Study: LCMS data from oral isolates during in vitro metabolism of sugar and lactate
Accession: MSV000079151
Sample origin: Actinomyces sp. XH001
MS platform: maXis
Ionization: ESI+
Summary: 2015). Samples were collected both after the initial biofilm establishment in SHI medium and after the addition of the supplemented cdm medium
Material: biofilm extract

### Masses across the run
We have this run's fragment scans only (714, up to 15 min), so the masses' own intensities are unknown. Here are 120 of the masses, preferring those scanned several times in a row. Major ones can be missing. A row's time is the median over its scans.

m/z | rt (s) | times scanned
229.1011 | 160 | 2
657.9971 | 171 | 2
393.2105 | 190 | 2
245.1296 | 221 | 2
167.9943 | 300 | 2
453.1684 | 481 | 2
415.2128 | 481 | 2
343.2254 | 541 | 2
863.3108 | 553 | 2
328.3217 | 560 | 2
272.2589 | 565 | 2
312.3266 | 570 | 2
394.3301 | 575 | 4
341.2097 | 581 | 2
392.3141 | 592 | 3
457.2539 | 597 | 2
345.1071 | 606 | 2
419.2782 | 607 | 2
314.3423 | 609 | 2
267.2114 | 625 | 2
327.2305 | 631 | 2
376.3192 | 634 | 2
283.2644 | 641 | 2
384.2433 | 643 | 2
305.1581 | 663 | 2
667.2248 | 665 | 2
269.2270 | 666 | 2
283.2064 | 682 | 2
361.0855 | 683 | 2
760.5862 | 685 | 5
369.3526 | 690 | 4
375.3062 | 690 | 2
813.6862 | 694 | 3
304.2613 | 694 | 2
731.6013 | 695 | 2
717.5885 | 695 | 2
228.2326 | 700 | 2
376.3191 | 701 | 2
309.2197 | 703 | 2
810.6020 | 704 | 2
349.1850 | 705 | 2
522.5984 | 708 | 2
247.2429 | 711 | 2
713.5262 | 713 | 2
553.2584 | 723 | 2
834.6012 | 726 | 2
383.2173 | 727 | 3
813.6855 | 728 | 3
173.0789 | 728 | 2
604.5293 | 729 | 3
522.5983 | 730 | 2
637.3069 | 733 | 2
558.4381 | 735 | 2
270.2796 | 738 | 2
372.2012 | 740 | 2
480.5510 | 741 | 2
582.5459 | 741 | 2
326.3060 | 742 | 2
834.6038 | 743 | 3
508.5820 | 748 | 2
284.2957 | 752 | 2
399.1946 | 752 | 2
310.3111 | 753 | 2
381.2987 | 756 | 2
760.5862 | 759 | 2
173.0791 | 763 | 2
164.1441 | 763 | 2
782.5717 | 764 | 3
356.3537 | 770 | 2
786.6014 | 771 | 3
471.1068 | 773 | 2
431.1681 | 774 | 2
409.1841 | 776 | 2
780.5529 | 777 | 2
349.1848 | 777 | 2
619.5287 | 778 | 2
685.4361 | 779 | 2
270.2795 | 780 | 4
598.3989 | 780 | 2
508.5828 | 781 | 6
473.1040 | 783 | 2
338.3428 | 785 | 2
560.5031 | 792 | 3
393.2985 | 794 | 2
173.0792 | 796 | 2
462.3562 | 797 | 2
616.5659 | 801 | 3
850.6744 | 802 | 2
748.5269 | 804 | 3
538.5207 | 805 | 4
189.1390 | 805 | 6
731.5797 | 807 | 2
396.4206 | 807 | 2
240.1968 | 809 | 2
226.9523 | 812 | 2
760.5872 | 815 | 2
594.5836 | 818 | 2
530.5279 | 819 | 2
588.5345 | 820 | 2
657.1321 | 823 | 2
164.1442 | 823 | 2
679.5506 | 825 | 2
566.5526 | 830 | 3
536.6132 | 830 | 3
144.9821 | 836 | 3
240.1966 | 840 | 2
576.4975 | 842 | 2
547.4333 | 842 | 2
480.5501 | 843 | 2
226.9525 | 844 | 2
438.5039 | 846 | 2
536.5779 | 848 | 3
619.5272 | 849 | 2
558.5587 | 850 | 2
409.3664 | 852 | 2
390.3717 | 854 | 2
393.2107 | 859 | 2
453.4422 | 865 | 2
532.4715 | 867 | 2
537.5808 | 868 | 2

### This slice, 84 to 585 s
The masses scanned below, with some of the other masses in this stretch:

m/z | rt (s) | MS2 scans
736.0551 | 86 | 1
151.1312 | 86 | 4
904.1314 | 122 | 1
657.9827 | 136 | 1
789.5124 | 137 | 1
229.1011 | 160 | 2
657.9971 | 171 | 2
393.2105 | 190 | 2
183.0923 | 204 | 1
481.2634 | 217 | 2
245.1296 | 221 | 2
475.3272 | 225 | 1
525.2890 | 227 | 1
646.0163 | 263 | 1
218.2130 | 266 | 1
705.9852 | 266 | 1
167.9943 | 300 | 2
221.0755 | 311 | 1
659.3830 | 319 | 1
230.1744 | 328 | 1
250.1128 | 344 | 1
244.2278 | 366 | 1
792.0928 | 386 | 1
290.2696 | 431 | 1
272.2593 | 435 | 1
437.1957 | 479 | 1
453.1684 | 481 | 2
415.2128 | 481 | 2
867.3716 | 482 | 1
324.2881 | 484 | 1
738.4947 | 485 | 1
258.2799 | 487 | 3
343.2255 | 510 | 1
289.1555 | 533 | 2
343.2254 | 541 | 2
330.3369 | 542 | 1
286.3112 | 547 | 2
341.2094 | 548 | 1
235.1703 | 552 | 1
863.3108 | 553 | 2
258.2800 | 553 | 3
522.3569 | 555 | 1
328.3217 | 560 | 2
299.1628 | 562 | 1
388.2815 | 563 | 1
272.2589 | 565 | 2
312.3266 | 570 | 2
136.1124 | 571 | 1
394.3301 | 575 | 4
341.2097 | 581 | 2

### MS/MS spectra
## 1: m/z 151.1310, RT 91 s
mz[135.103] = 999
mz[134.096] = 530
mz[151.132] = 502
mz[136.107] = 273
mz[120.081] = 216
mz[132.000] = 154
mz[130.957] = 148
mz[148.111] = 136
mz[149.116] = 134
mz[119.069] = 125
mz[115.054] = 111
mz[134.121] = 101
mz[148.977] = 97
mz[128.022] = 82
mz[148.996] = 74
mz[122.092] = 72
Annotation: By mass alone: 149.116 C7H17O3+. No confident formula. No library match.

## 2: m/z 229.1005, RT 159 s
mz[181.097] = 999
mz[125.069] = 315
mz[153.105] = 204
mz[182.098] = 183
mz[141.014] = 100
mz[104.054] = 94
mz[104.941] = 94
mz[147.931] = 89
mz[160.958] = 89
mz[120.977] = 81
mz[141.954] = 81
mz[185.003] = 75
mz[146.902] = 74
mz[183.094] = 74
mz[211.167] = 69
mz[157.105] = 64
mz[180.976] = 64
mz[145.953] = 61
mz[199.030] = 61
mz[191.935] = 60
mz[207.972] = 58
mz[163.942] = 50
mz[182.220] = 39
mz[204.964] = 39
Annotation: Tentatively cyclo(methionylpropyl), CSCCC1NC(=O)C2CCCN2C1=O or a related isomer (C10H16N2O2S, [M+H]+). A better scan would help confirm this. (p = 0.55).
Assigned peaks:
- 104.054 = C4H10NS+
- 125.069 = C6H9N2O+
- 157.105 = C9H17S+ (CN2O2 lost)
- 181.097 = C9H13N2O2+ (CH4S lost)
- 183.094 = C9H15N2S+ (CH2O2 lost)

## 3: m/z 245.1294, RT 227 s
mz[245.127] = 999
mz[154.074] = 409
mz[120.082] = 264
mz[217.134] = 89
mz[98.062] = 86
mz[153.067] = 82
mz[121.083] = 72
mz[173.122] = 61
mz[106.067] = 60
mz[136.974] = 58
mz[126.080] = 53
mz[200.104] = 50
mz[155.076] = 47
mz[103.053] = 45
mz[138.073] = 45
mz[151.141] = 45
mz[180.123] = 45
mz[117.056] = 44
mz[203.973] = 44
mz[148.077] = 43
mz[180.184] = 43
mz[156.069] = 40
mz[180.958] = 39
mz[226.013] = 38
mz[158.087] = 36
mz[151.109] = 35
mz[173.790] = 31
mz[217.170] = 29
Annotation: C14H17N2O2+; most likely C14H16N2O2 as [M+H]+. No structure assigned. (p = 0.76).
Assigned peaks:
- 103.053 = C8H7+
- 106.067 = C7H8N+
- 120.082 = C8H10N+
- 148.077 = C9H10NO+ (C5H7NO lost)
- 151.109 = C10H15O+ (C4H2N2O lost)
- 153.067 = C7H9N2O2+ (C7H8 lost)
- 217.134 = C13H17N2O+ (CO lost)
- 245.127 = C14H17N2O2+ precursor
Ranked candidates for C14H16N2O2 [M+H]+:
- cyclo(L-Phe-D-Pro), O=C1NC(Cc2ccccc2)C(=O)N2CCCC12: 0.24
- something else: 0.76

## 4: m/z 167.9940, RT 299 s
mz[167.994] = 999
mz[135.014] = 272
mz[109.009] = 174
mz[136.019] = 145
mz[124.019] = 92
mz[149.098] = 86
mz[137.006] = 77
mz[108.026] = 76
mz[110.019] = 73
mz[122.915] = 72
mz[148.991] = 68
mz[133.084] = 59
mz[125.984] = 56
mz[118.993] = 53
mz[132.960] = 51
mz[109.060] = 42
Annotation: [M+H]+ of C7H5NS2; best candidate, uncertain: 2-Mercaptobenzothiazole, Sc1nc2ccccc2s1.

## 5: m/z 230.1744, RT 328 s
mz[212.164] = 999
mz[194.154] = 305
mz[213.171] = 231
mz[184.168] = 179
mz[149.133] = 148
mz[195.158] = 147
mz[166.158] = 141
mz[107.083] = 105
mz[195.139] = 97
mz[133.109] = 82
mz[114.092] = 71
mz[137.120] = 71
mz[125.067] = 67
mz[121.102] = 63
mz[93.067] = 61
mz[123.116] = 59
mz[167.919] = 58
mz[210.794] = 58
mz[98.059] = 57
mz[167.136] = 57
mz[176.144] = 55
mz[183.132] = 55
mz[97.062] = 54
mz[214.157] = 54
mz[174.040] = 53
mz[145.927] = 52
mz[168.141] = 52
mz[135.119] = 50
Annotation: Best ion formula, uncertain: C12H24NO3+. (p = 0.90).
Assigned peaks:
- 98.059 = C5H8NO+
- 114.092 = C6H12NO+
- 121.102 = C9H13+
- 123.116 = C9H15+
- 149.133 = C11H17+
- 166.158 = C11H20N+ (CH2O2 + H2O lost)
- 176.144 = C12H18N+ (3 H2O lost)
- 184.168 = C11H22NO+ (CH2O2 lost)
- 194.154 = C12H20NO+ (2 H2O lost)
- 195.139 = C12H19O2+ (H2O + NH3 lost)
- 212.164 = C12H22NO2+ (H2O lost)

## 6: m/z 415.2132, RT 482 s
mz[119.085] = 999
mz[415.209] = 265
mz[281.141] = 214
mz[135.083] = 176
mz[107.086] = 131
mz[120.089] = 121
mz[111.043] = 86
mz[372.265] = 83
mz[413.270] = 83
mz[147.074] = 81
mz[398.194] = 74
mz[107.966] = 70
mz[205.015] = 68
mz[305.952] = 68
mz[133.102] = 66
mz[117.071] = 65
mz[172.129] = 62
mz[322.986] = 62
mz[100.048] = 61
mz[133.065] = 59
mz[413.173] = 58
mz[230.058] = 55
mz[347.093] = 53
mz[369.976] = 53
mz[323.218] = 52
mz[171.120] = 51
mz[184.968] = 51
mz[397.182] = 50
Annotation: C24H31O6+; most likely C24H30O6 as [M+H]+. No structure assigned. (p = 0.75).
Assigned peaks:
- 107.086 = C8H11+
- 111.043 = C6H7O2+
- 117.071 = C9H9+
- 119.085 = C9H11+
- 133.065 = C9H9O+
- 133.102 = C10H13+
- 281.141 = C15H21O5+
- 415.209 = C24H31O6+ precursor

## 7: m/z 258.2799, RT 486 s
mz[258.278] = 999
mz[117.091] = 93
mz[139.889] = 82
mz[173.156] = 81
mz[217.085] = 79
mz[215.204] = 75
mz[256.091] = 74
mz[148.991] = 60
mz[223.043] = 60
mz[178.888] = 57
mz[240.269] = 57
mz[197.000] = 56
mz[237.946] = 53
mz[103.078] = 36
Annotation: Best ion formula, uncertain: C16H36NO+. A better scan would help confirm this.

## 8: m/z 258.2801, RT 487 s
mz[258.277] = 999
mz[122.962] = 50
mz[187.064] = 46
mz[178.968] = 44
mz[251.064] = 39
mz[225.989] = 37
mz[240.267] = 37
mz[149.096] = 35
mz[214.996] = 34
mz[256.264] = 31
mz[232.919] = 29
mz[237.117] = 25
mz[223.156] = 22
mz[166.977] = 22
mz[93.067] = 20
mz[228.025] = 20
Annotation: Best ion formula, uncertain: C16H36NO+. A better scan would help confirm this.

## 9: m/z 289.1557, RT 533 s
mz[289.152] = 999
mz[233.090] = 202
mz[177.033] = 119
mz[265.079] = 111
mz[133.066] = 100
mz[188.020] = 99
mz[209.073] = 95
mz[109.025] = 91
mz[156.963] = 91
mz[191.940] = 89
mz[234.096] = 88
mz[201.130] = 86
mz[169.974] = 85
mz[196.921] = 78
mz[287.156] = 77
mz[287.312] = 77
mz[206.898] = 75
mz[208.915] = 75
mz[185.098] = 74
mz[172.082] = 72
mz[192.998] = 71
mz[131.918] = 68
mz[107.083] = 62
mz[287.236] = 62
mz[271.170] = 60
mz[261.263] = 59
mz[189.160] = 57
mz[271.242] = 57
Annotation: Best ion formula, uncertain: C12H27NaO4P+. A better scan would help confirm this.

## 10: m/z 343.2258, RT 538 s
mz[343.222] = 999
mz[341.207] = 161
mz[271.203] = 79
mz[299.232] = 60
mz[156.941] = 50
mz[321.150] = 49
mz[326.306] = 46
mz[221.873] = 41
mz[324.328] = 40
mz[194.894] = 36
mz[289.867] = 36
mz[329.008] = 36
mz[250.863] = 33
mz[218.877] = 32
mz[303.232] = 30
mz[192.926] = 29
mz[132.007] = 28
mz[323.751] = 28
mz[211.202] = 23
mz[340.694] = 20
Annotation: Best ion formula, uncertain: C20H32NaO3+. This ion alone may not settle the call.

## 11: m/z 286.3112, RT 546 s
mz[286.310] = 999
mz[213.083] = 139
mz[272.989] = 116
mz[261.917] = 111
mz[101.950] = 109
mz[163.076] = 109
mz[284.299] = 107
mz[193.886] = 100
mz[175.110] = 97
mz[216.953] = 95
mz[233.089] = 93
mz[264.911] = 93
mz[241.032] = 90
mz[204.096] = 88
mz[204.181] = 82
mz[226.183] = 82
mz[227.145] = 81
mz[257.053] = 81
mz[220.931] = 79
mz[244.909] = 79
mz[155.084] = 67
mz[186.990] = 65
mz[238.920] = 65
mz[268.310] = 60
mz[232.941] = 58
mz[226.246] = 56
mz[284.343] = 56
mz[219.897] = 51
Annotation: Best ion formula, uncertain: C18H40NO+. A better scan would help confirm this.

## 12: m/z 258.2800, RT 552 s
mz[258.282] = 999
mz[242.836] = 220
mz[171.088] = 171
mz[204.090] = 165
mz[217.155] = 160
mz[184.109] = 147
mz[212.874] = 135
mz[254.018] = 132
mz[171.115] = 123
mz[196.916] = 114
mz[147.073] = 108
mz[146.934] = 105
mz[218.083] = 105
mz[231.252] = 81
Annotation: Best ion formula, uncertain: C16H36NO+. A better scan would help confirm this. Some main peaks are unassigned, so the spectrum may be mixed.

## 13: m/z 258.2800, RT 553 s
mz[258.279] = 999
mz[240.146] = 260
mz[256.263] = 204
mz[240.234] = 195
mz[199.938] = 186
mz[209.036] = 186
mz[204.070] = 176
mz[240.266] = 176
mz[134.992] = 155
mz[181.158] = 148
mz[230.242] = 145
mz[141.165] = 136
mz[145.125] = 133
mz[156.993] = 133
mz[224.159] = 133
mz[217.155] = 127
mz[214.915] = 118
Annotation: Best ion formula, uncertain: C16H36NO+. A better scan would help confirm this.

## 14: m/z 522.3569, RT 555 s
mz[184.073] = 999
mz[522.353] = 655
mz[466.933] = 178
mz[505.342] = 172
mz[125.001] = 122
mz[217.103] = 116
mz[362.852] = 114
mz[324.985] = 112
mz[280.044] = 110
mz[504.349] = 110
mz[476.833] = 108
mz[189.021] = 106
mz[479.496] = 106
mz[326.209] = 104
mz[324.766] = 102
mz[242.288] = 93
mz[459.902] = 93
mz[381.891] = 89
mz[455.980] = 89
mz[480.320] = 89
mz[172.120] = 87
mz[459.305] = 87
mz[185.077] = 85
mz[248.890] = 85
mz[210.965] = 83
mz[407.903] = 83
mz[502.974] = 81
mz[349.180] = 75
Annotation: Ion formula C26H53NO7P+; adduct and structure open. (p = 0.95).
Assigned peaks:
- 125.001 = C2H6O4P+
- 217.103 = C17H13+
- 326.209 = C14H33NO5P+
- 349.180 = C16H30O6P+
- 504.349 = C26H51NO6P+ (H2O lost)
- 522.353 = C26H53NO7P+ precursor

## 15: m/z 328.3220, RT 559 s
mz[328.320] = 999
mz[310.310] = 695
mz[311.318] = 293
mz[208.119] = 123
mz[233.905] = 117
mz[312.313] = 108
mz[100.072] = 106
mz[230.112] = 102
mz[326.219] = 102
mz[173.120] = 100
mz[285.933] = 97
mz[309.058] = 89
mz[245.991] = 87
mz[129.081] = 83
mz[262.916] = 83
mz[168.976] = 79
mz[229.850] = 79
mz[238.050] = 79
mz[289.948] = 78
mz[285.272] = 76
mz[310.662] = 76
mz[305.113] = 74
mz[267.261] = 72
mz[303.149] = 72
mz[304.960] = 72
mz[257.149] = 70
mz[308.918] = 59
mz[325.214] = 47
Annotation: C20H42NO2+; most likely C20H41NO2 as [M+H]+. No structure assigned.

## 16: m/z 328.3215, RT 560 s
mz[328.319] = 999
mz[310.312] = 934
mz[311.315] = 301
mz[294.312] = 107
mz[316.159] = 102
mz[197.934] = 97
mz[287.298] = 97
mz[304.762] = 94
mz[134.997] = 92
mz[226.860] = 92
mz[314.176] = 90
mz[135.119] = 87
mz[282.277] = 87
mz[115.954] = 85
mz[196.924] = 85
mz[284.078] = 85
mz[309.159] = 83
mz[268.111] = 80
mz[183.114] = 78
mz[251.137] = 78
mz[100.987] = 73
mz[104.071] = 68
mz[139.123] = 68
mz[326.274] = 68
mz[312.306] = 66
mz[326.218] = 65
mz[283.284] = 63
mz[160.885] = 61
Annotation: Ion formula C20H42NO2+; adduct and structure open. (p = 0.91).
Assigned peaks:
- 104.071 = C4H10NO2+
- 282.277 = C18H36NO+ (C2H6O lost)
- 310.312 = C20H40NO+ (H2O lost)
- 328.319 = C20H42NO2+ precursor
Ranked candidates for C20H41NO2 [M+H]+:
- N,N-Dimethylsphingosine, CCCCCCCCCCCCCC=CC(O)C(CO)N(C)C: 0.09
- 6-(tetradecylamino)hexanoic acid, CCCCCCCCCCCCCCNCCCCCC(=O)O: 0.04
- something else: 0.87

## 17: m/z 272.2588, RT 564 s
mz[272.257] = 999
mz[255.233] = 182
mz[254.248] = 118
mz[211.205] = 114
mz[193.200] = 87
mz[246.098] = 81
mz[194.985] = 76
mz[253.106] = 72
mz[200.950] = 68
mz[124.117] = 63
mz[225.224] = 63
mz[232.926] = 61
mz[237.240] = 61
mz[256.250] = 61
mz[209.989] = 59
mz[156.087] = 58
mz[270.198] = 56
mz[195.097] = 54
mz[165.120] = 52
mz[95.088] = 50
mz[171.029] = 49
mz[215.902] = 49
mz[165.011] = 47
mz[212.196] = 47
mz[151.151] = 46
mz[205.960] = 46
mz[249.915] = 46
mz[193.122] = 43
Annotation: Ion formula C16H34NO2+; adduct and structure open.

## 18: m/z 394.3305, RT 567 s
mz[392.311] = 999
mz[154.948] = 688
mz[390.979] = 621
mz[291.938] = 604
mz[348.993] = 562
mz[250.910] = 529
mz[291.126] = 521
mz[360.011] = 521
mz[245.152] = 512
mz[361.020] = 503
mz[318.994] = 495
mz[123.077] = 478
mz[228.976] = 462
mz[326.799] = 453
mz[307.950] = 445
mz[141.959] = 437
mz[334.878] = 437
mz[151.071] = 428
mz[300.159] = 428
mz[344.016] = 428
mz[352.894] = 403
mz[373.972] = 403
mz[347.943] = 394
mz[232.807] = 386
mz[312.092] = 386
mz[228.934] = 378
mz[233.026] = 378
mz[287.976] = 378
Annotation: Best ion formula, uncertain: C22H45NNaO3+. This ion alone may not settle the call. Some main peaks are unassigned, so the spectrum may be mixed.

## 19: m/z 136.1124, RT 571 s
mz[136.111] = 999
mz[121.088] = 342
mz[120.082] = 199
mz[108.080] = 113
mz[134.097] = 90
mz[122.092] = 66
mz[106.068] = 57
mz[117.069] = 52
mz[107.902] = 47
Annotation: Ion formula C9H14N+; adduct and structure open. (p = 0.92).
Assigned peaks:
- 108.080 = C7H10N+ (C2H4 lost)
- 120.082 = C8H10N+ (CH4 lost)
- 136.111 = C9H14N+ precursor

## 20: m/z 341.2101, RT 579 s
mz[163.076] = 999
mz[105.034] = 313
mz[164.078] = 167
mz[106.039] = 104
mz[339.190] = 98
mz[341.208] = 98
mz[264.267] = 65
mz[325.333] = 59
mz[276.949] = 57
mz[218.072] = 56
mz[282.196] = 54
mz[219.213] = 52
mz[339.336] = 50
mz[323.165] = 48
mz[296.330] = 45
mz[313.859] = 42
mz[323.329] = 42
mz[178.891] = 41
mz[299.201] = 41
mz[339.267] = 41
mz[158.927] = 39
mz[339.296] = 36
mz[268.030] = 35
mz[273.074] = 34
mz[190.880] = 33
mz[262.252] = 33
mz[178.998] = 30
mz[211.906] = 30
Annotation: Best ion formula, uncertain: C22H29O3+. A better scan would help confirm this. (p = 0.67).
Assigned peaks:
- 105.034 = C7H5O+
- 163.076 = C10H11O2+
- 299.201 = C20H27O2+ (C2H2O lost)
- 341.208 = C22H29O3+ precursor

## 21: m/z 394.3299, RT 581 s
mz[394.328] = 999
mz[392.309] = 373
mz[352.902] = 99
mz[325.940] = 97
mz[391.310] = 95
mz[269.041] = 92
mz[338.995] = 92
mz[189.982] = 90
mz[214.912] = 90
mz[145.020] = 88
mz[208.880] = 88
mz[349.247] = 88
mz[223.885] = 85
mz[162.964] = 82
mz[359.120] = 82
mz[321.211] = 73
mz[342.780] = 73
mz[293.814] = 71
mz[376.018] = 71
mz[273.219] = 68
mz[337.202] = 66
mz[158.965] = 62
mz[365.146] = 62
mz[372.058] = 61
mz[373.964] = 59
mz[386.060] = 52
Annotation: Ion formula C22H45NNaO3+; adduct and structure open. This ion alone may not settle the call.

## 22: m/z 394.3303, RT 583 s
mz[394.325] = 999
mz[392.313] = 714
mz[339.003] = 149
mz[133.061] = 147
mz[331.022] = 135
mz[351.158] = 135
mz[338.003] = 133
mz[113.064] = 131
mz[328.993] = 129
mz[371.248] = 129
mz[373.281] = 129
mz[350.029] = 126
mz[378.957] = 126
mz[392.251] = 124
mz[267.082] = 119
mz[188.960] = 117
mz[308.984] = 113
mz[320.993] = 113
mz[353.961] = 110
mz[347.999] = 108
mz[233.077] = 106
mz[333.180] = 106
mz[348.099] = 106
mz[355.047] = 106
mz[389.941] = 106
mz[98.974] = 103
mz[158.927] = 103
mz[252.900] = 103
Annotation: Best ion formula, uncertain: C22H45NNaO3+. This ion alone may not settle the call. Some main peaks are unassigned, so the spectrum may be mixed.

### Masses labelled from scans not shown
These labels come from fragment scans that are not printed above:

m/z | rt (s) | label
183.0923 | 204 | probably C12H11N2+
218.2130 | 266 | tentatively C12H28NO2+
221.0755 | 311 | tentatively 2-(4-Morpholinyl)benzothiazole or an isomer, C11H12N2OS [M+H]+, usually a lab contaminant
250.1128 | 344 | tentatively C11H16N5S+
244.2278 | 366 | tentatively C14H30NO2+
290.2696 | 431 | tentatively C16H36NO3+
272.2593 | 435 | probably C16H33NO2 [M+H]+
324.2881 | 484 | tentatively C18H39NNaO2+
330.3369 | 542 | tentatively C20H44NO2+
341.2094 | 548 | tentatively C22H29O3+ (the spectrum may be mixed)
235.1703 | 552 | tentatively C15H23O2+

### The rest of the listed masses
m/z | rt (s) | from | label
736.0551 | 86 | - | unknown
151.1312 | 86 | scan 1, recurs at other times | unknown (perhaps background, or a peak's tail)
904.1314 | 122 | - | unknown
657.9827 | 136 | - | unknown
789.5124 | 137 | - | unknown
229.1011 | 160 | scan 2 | tentatively cyclo(methionylpropyl) or an isomer, C10H16N2O2S [M+H]+
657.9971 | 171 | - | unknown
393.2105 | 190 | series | likely an ethoxylated polymer, one of a series with steps of C2H4O
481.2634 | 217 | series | likely an ethoxylated polymer, one of a series with steps of C2H4O
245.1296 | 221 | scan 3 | probably C14H16N2O2 [M+H]+
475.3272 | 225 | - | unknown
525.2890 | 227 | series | likely an ethoxylated polymer, one of a series with steps of C2H4O
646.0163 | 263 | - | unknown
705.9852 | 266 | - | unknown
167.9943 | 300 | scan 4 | tentatively 2-Mercaptobenzothiazole, C7H5NS2 [M+H]+, usually a lab contaminant
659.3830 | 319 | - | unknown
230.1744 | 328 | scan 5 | tentatively C12H24NO3+
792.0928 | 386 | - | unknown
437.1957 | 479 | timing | probably [M+Na]+ of the molecule that gives 415.2128 (C24H30O6)
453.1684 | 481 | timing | probably [M+K]+ of the molecule that gives 415.2128 (C24H30O6)
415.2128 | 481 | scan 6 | probably C24H30O6 [M+H]+
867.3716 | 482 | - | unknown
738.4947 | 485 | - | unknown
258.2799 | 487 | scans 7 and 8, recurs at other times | tentatively C16H36NO+ (perhaps background, or a peak's tail)
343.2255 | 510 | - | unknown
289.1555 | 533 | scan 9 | tentatively C12H27NaO4P+
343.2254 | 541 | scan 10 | tentatively C20H32NaO3+
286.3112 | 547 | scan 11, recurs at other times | tentatively C18H40NO+ (perhaps background, or a peak's tail)
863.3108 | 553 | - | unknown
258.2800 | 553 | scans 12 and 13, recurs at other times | tentatively C16H36NO+ (the spectrum may be mixed) (perhaps background, or a peak's tail)
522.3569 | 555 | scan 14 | C26H53NO7P+
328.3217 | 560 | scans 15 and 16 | probably C20H41NO2 [M+H]+
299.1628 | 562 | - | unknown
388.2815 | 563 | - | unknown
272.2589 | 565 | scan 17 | probably C16H34NO2+
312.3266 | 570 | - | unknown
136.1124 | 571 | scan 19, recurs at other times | C9H14N+ (perhaps background, or a peak's tail)
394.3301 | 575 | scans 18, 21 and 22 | tentatively C22H45NNaO3+ (the spectrum may be mixed)
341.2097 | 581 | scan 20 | tentatively C22H29O3+

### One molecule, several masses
- At 481 s, 3 masses probably come from one molecule, C24H30O6: 415.2128 [M+H]+, 437.1957 [M+Na]+ and 453.1684 [M+K]+.